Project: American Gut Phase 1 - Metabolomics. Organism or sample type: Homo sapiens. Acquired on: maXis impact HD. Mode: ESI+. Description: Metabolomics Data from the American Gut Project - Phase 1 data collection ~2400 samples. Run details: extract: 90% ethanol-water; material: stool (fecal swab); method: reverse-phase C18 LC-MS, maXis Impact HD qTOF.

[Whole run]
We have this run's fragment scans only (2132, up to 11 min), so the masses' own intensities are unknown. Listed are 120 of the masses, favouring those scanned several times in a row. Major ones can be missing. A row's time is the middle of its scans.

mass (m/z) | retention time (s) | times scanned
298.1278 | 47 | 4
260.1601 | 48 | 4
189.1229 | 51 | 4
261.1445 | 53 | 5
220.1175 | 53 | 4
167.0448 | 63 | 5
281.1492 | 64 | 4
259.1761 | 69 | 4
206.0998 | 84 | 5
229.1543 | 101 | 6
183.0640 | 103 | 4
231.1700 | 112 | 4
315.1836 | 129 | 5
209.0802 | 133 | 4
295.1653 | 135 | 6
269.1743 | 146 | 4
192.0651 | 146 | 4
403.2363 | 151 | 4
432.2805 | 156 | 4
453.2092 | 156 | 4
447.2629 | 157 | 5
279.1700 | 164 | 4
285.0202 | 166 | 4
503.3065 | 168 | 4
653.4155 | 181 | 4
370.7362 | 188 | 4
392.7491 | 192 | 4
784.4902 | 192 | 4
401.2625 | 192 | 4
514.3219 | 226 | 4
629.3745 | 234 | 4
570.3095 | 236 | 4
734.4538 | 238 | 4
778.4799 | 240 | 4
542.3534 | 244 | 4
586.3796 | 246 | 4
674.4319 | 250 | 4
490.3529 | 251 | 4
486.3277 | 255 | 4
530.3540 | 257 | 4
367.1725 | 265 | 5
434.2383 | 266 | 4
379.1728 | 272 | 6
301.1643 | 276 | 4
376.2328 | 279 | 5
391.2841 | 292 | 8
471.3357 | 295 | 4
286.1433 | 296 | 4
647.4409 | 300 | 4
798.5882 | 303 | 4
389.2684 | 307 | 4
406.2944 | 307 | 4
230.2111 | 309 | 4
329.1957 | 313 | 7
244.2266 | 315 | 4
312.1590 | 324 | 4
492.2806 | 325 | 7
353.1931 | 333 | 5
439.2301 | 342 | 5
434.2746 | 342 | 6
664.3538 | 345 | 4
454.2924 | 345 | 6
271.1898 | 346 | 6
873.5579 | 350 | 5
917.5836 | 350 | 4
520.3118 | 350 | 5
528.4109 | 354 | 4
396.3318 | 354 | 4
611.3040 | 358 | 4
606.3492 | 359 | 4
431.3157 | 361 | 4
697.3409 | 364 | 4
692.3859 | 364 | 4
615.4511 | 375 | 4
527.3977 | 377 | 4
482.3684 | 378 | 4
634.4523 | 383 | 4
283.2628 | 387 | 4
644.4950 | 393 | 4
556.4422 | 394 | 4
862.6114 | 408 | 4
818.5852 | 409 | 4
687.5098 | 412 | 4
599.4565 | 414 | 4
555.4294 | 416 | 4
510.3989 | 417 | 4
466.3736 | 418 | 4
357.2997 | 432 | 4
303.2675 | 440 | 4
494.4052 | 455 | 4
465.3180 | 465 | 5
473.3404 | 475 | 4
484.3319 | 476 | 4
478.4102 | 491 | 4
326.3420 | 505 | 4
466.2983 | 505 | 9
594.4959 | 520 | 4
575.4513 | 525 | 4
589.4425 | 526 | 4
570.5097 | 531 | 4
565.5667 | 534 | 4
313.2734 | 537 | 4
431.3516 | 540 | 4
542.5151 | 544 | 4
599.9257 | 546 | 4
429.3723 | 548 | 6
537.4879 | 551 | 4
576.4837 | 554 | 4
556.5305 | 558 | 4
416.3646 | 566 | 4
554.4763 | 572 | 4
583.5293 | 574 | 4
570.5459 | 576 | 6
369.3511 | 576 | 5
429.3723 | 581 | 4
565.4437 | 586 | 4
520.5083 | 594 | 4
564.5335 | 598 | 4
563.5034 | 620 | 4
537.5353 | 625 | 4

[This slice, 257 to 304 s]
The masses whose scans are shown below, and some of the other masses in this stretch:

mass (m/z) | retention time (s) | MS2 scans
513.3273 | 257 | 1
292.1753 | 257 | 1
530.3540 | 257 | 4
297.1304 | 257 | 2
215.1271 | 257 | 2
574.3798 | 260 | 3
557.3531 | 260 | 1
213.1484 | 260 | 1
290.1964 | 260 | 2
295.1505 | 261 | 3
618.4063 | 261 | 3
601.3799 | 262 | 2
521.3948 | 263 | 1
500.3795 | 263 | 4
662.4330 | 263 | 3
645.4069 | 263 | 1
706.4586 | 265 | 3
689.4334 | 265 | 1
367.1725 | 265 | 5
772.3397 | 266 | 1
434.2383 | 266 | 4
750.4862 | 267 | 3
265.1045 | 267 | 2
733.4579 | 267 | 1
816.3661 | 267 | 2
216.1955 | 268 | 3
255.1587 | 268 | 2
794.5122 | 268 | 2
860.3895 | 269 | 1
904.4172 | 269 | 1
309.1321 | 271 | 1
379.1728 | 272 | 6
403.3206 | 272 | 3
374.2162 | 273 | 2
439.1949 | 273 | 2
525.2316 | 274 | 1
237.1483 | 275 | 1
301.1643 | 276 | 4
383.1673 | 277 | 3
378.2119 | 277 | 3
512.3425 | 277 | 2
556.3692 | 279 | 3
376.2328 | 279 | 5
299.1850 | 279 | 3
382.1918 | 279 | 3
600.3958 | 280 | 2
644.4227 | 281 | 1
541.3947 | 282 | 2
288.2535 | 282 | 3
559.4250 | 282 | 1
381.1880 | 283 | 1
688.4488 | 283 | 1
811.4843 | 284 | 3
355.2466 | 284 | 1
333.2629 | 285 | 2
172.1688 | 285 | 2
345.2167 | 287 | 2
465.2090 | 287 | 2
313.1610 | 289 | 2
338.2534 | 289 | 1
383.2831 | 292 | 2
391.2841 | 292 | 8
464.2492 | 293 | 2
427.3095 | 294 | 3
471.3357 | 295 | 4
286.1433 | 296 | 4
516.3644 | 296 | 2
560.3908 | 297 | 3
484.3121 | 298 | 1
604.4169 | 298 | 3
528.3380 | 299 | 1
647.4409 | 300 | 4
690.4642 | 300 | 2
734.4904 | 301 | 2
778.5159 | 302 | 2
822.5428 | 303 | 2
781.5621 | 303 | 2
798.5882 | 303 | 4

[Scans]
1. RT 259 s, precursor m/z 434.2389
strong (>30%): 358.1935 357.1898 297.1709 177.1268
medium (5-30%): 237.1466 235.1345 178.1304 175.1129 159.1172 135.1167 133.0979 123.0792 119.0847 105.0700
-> Ion formula C20H36NO9+; adduct and structure open. Likely class: Carboxylic acids and derivatives. A better scan would help confirm this.
Peak formulas, by exact mass: 105.0700 = C8H9+; 119.0847 = C9H11+; 123.0792 = C8H11O+; 135.1167 = C10H15+; 177.1268 = C12H17O+; 235.1345 = C17H17N+•; 237.1466 = C14H21O3+ (loss of C6H15NO6); 297.1709 = C19H23NO2+•; 357.1898 = C18H29O7+ (loss of C2H7NO2)

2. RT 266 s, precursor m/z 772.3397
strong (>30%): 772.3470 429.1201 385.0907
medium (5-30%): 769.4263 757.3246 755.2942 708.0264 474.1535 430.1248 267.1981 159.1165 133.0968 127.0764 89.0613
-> By mass alone: 159.1165 C12H15+, 133.0968 C5H13N2O2+.

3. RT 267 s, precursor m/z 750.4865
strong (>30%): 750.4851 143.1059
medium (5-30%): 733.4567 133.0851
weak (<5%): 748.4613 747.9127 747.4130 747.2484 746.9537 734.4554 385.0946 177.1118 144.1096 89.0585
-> C34H72NO16+; most likely C34H68O16 as [M+NH4]+. No structure assigned.
Peak formulas, by exact mass: 89.0585 = C4H9O2+; 133.0851 = C6H13O3+; 143.1059 = C8H15O2+; 177.1118 = C8H17O4+; 733.4567 = C34H69O16+ (loss of NH3); 750.4851 = precursor
Chance of each structure for C34H68O16 [M+NH4]+: CCCCCC(=O)OCCOCCOCCOCCOCCOCCOCCOCCOCCOCCOCCOCCOCCOCCO (in silico): 0.20; none of these: 0.80

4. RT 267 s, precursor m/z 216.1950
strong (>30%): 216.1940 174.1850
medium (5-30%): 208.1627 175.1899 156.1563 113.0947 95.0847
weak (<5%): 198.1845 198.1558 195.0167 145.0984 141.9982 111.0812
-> C12H26NO2+; most likely C12H25NO2 as [M+H]+. No structure assigned. A better scan would help confirm this.
Peak formulas, by exact mass: 95.0847 = C7H11+; 113.0947 = C7H13O+ (loss of C5H13NO); 174.1850 = C10H24NO+ (loss of C2H2O); 216.1940 = precursor

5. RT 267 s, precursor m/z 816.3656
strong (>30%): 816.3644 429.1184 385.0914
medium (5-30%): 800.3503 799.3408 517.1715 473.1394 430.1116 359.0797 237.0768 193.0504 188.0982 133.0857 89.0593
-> By mass alone: 133.0857 C6H13O3+, 89.0593 C4H9O2+. Possible markers: 133.0857 (polyethylene glycol unit), 89.0593 (polyethylene glycol unit).

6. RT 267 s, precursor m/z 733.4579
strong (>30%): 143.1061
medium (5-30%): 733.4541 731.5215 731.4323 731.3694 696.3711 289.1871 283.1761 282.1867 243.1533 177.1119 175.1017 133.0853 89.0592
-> Comes out with scan 3, and the two masses fit one molecule, C34H68O16, as [M+NH4]+ there and [M+H]+ here. Going by this scan only: By mass alone: 143.1061 C8H15O2+, 133.0853 C6H13O3+, 89.0592 C4H9O2+. Possible markers: 89.0592 (polyethylene glycol unit).

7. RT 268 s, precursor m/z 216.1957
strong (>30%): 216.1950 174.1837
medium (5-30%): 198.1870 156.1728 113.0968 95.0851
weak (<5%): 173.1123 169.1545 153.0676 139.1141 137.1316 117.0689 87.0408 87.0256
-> C12H26NO2+; most likely C12H25NO2 as [M+H]+. No structure assigned. A better scan would help confirm this.
Peak formulas, by exact mass: 95.0851 = C7H11+; 174.1837 = C10H24NO+ (loss of C2H2O); 216.1950 = precursor

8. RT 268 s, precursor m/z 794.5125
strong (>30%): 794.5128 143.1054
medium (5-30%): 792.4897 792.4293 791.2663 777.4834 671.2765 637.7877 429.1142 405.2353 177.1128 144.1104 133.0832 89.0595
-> Mass differences fit NH3 to 777.4834. By mass alone: 89.0595 C4H9O2+.

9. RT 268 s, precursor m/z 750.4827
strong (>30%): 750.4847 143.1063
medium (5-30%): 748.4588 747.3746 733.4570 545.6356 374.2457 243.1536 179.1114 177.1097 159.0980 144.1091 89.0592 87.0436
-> C34H72NO16+; most likely C34H68O16 as [M+NH4]+. No structure assigned. A better scan would help confirm this.
Peak formulas, by exact mass: 87.0436 = C4H7O2+; 89.0592 = C4H9O2+; 143.1063 = C8H15O2+; 374.2457 = C26H32NO+; 733.4570 = C34H69O16+ (loss of NH3); 750.4847 = precursor
Chance of each structure for C34H68O16 [M+NH4]+: CCCCCC(=O)OCCOCCOCCOCCOCCOCCOCCOCCOCCOCCOCCOCCOCCOCCO (in silico): 0.16; none of these: 0.84

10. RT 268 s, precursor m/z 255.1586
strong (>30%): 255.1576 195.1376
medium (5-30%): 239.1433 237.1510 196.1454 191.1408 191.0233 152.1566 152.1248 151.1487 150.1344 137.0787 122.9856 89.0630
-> C14H23O4+; most likely C14H22O4 as [M+H]+. No structure assigned.
Peak formulas, by exact mass: 195.1376 = C12H19O2+ (loss of C2H4O2); 255.1576 = precursor

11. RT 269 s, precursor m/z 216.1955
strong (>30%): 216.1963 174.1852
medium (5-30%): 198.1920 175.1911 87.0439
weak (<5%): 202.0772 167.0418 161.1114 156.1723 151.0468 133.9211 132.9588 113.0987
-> Mass differences fit C2H2O to 174.1852. By mass alone: 87.0439 C4H7O2+.

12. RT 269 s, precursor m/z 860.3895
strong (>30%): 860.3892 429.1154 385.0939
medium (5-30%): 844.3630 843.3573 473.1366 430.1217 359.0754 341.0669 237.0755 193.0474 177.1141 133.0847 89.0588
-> By mass alone: 89.0588 C4H9O2+. Possible markers: 89.0588 (polyethylene glycol unit).

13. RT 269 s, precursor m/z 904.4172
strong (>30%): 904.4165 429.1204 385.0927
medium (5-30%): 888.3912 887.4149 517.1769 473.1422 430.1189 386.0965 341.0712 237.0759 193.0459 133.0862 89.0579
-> Ion formula probably C42H66NO20+.
Peak formulas, by exact mass: 133.0862 = C6H13O3+; 341.0712 = C11H17O12+; 385.0927 = C23H15NO5+•; 429.1204 = C15H25O14+; 473.1422 = C24H25O10+; 517.1769 = C22H31NO13+•; 888.3912 = C42H64O20+•; 904.4165 = precursor

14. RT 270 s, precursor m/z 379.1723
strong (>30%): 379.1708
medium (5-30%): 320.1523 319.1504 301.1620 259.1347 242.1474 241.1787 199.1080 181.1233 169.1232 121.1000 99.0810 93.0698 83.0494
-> Ion formula probably C18H28NaO7+.

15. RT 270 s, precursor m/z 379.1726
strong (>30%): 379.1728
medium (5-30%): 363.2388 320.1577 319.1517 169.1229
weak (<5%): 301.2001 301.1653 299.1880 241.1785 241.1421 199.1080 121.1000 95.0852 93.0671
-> Ion formula probably C18H28NaO7+.

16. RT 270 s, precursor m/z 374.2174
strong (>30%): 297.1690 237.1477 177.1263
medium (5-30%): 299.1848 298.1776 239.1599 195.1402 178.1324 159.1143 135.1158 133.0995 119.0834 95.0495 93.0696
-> C18H32NO7+; most likely C18H28O7 as [M+NH4]+. No structure assigned. A better scan would help confirm this.
Peak formulas, by exact mass: 93.0696 = C7H9+; 95.0495 = C6H7O+; 135.1158 = C10H15+; 177.1263 = C12H17O+ (loss of C6H15NO6); 237.1477 = C14H21O3+ (loss of C4H11NO4); 297.1690 = C16H25O5+ (loss of C2H7NO2); 299.1848 = C16H27O5+ (loss of C2H5NO2)

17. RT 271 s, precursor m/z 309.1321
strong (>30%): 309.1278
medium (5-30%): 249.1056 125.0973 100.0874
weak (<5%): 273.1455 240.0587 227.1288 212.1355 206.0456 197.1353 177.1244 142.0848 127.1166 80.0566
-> Not annotated.

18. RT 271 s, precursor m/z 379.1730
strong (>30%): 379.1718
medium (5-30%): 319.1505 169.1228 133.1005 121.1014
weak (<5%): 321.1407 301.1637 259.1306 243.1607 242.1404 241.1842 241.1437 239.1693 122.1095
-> Comes out with scan 16, and together they fit one molecule, C18H28O7, as [M+NH4]+ there and [M+Na]+ here. That would make the ion C18H28NaO7+.
Peak formulas, by exact mass: 121.1014 = C9H13+; 133.1005 = C10H13+; 259.1306 = C16H19O3+; 301.1637 = C15H25O6+ (loss of C3H3NaO); 319.1505 = C16H24NaO5+ (loss of C2H4O2); 379.1718 = precursor

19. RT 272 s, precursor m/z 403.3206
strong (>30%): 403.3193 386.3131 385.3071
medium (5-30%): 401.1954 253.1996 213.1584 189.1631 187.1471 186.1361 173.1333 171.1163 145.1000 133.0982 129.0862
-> Ion formula C26H43O3+; adduct and structure open.

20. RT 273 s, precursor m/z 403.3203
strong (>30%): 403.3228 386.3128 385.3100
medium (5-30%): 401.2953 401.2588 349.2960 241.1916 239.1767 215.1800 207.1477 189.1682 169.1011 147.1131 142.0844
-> Ion formula probably C26H43O3+.

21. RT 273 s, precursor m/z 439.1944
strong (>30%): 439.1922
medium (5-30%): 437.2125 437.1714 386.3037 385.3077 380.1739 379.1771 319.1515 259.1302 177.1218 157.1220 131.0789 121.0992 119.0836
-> Ion formula probably C20H32NaO9+. A better scan would help confirm this.

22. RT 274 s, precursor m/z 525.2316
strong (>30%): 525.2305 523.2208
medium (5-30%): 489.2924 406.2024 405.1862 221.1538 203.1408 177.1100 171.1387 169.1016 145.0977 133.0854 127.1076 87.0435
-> Ion formula probably C24H38NaO11+. A better scan would help confirm this.

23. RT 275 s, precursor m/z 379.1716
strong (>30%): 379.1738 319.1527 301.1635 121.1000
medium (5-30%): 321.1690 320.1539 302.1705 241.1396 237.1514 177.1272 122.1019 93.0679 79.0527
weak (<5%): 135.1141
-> Appears at about the same time as scan 16, and the two masses fit one molecule, C18H28O7, as [M+NH4]+ there and [M+Na]+ here. Without that clue: Tentative formulas, best first: C18H28NaO7+, score 0.17. By mass alone: 121.1000 C9H13+.

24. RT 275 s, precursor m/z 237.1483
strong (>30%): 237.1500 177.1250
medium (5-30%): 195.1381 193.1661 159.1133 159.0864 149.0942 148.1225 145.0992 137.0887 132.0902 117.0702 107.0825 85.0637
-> Mass differences fit C2H2O to 195.1381.

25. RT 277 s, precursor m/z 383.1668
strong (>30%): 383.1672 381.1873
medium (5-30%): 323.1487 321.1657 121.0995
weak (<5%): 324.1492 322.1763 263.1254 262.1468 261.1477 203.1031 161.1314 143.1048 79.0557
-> C17H28NaO8+; most likely C17H28O8 as [M+Na]+. No structure assigned.

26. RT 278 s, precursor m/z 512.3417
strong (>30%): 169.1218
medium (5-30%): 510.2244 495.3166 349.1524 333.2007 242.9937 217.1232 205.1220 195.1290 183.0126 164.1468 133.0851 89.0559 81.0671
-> By mass alone: 169.1218 C10H17O2+, 133.0851 C6H13O3+. Possible markers: 133.0851 (polyethylene glycol unit).

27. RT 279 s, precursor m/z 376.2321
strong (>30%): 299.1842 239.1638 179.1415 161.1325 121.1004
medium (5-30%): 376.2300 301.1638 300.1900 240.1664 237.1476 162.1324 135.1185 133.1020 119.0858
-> C18H34NO7+; most likely C18H30O7 as [M+NH4]+. No structure assigned. A better scan would help confirm this.
Peak formulas, by exact mass: 119.0858 = C9H11+; 121.1004 = C9H13+; 161.1325 = C12H17+; 179.1415 = C12H19O+ (loss of C6H15NO6); 239.1638 = C14H23O3+ (loss of C4H11NO4); 299.1842 = C16H27O5+ (loss of C2H7NO2); 301.1638 = C15H25O6+ (loss of C3H9NO); 376.2300 = precursor

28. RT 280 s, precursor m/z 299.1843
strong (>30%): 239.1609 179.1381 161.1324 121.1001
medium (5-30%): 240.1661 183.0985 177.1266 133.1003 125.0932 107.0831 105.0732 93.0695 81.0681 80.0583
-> Ion formula probably C16H27O5+.

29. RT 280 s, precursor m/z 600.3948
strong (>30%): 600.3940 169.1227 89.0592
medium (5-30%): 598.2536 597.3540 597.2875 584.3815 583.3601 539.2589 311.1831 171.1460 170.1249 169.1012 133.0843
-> By mass alone: 89.0592 C4H9O2+. Possible markers: 89.0592 (polyethylene glycol unit).

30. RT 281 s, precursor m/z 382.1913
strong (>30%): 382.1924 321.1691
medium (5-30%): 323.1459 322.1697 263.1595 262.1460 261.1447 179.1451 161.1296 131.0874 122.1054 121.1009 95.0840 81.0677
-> Ion formula probably C18H30NaO7+. The selected precursor is its M+1 isotope peak.

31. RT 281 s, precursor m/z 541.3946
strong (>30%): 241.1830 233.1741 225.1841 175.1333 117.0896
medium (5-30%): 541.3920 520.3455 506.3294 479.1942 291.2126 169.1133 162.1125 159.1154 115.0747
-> Likely PPG (9), CC(O)COC(C)COC(C)COC(C)COC(C)COC(C)COC(C)COC(C)COC(C)CO (C27H56O10, [M+H]+).

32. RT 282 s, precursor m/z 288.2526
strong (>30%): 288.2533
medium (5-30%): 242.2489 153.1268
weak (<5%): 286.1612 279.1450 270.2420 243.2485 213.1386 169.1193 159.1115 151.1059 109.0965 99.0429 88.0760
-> Ion formula C16H34NO3+; adduct and structure open.

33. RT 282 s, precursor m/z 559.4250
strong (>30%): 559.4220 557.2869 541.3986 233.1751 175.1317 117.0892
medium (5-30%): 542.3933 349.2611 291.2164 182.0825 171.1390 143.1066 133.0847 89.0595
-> By mass alone: 143.1066 C8H15O2+, 89.0595 C4H9O2+. Possible markers: 89.0595 (polyethylene glycol unit).

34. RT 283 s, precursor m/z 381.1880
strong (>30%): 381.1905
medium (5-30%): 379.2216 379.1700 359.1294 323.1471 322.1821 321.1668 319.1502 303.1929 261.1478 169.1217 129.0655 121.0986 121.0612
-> Elutes with scan 27, and together they fit one molecule, C18H30O7, as [M+NH4]+ there and [M+Na]+ here. From this scan alone: Tentative formulas, best first: C18H30NaO7+, score 0.10. Mass differences fit C2H4O2 to 321.1668. By mass alone: 169.1217 C10H17O2+, 129.0655 C5H9N2O2+.

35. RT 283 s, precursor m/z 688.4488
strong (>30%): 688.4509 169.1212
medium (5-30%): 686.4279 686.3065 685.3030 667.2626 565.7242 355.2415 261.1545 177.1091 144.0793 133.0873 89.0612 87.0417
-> By mass alone: 169.1212 C10H17O2+.

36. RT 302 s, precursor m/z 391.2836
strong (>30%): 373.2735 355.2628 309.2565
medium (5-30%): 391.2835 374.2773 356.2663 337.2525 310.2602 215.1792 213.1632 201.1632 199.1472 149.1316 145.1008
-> [M+H]+ of 12-Ketolithocholic acid (C24H38O4); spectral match. CC(CCC(=O)O)C1CCC2C3CCC4CC(O)CCC4(C)C3CC(=O)C12C.
Peak formulas, by exact mass: 145.1008 = C11H13+; 149.1316 = C11H17+; 199.1472 = C15H19+ (loss of C9H20O4); 201.1632 = C15H21+ (loss of C9H18O4); 213.1632 = C16H21+ (loss of C8H18O4); 215.1792 = C16H23+ (loss of C8H16O4); 309.2565 = C23H33+; 355.2628 = C24H35O2+ (loss of 2 H2O); 391.2835 = precursor

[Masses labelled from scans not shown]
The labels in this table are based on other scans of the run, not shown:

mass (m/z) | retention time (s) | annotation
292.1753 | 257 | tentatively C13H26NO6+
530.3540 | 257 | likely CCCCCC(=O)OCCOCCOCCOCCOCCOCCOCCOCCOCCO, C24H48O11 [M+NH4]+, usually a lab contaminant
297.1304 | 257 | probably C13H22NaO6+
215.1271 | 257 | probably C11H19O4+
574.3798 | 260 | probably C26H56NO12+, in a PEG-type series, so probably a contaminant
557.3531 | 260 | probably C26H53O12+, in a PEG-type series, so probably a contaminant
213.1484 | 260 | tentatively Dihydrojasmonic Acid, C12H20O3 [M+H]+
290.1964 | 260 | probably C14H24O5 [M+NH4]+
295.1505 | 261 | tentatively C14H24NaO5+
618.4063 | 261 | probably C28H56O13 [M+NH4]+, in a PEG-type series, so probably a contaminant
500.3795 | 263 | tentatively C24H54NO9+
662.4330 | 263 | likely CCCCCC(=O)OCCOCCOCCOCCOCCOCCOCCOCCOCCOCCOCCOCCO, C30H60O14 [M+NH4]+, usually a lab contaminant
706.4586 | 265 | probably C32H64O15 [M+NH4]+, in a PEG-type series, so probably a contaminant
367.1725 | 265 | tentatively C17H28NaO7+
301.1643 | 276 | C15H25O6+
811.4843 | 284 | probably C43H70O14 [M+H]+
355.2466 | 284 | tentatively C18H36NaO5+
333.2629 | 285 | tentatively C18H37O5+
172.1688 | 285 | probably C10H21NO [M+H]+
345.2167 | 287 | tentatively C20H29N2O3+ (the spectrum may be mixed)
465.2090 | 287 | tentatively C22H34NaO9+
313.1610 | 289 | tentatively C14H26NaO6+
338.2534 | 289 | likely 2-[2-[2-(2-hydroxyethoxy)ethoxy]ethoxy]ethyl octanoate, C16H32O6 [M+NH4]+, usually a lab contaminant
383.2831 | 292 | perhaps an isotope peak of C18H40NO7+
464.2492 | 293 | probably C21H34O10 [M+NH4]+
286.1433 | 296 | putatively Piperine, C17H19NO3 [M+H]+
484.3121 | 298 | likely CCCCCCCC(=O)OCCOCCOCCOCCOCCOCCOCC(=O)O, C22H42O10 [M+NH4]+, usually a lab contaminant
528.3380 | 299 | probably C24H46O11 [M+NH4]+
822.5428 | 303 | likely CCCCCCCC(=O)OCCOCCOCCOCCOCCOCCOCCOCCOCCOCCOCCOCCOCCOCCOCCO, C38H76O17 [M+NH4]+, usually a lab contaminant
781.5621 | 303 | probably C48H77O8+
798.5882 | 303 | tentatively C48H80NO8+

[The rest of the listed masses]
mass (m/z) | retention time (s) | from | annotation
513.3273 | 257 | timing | probably [M+H]+ of the molecule that gives 530.3540 (likely CCCCCC(=O)OCCOCCOCCOCCOCCOCCOCCOCCOCCO), usually a lab contaminant
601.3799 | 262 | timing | probably [M+H]+ of the molecule that gives 618.4063 (C28H56O13), in a PEG-type series, so probably a contaminant
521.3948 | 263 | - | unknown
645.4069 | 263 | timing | probably [M+H]+ of the molecule that gives 662.4330 (C30H60O14), usually a lab contaminant
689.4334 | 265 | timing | probably [M+H]+ of the molecule that gives 706.4586 (C32H64O15), in a PEG-type series, so probably a contaminant
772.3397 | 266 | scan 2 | unknown
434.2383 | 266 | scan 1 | probably C20H36NO9+
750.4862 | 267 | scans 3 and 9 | probably C34H68O16 [M+NH4]+, in a PEG-type series, so probably a contaminant
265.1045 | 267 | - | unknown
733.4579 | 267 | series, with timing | probably [M+H]+ of the molecule that gives 750.4862 (C34H68O16), in a PEG-type series, so probably a contaminant
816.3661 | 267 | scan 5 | unknown
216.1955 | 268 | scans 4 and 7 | probably C12H25NO2 [M+H]+
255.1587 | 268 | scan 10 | probably C14H22O4 [M+H]+
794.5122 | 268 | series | probably an ethoxylated polymer, in a series 44.026 Da apart in neutral mass
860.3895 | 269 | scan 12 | unknown
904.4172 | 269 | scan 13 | tentatively C42H66NO20+
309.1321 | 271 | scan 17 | unknown
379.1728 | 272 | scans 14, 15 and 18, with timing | probably [M+Na]+ of the molecule that gives 374.2162 (C18H28O7)
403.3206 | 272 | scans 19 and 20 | probably C26H43O3+
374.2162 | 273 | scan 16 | probably C18H28O7 [M+NH4]+
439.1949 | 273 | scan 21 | tentatively C20H32NaO9+
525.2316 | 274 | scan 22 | tentatively C24H38NaO11+
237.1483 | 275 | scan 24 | unknown
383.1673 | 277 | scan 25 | probably C17H28O8 [M+Na]+
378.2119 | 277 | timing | probably [M+NH4]+ of the molecule that gives 383.1673 (C17H28O8)
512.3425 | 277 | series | probably an ethoxylated polymer, in a series 44.026 Da apart in neutral mass
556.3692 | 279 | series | probably an ethoxylated polymer, in a series 44.026 Da apart in neutral mass
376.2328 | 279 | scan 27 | probably C18H30O7 [M+NH4]+
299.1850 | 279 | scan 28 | tentatively C16H27O5+
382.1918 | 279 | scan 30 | perhaps an isotope peak of C18H30NaO7+
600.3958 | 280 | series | probably an ethoxylated polymer, in a series 44.026 Da apart in neutral mass
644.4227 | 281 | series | probably an ethoxylated polymer, in a series 44.026 Da apart in neutral mass
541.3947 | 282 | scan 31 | likely PPG (9), C27H56O10 [M+H]+, usually a lab contaminant
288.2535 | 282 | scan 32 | probably C16H34NO3+
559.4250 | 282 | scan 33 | unknown
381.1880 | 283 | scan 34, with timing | probably [M+Na]+ of the molecule that gives 376.2328 (C18H30O7)
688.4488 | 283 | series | probably an ethoxylated polymer, in a series 44.026 Da apart in neutral mass
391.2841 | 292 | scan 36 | putatively 12-Ketolithocholic acid, C24H38O4 [M+H]+
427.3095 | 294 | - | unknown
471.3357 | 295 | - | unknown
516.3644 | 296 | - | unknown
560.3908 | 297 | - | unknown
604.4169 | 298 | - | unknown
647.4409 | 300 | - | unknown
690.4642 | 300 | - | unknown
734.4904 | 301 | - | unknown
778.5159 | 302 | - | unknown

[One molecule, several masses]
- At 257 s, 2 masses probably come from one molecule, likely CCCCCC(=O)OCCOCCOCCOCCOCCOCCOCCOCCOCCO (C24H48O11), usually a lab contaminant: 530.3540 [M+NH4]+ and 513.3273 [M+H]+.
- At 261 s, 2 masses probably come from one molecule, C28H56O13, in a PEG-type series, so probably a contaminant: 618.4063 [M+NH4]+ and 601.3799 [M+H]+.
- At 263 s, 2 masses probably come from one molecule, likely CCCCCC(=O)OCCOCCOCCOCCOCCOCCOCCOCCOCCOCCOCCOCCO (C30H60O14), usually a lab contaminant: 662.4330 [M+NH4]+ and 645.4069 [M+H]+.
- At 265 s, 2 masses probably come from one molecule, C32H64O15, in a PEG-type series, so probably a contaminant: 706.4586 [M+NH4]+ and 689.4334 [M+H]+.
- At 267 s, 2 masses probably come from one molecule, C34H68O16, in a PEG-type series, so probably a contaminant: 750.4862 [M+NH4]+ and 733.4579 [M+H]+.
- At 273 s, 2 masses probably come from one molecule, C18H28O7: 374.2162 [M+NH4]+ and 379.1728 [M+Na]+.
- At 277 s, 2 masses probably come from one molecule, C17H28O8: 383.1673 [M+Na]+ and 378.2119 [M+NH4]+.
- At 279 s, 2 masses probably come from one molecule, C18H30O7: 376.2328 [M+NH4]+ and 381.1880 [M+Na]+.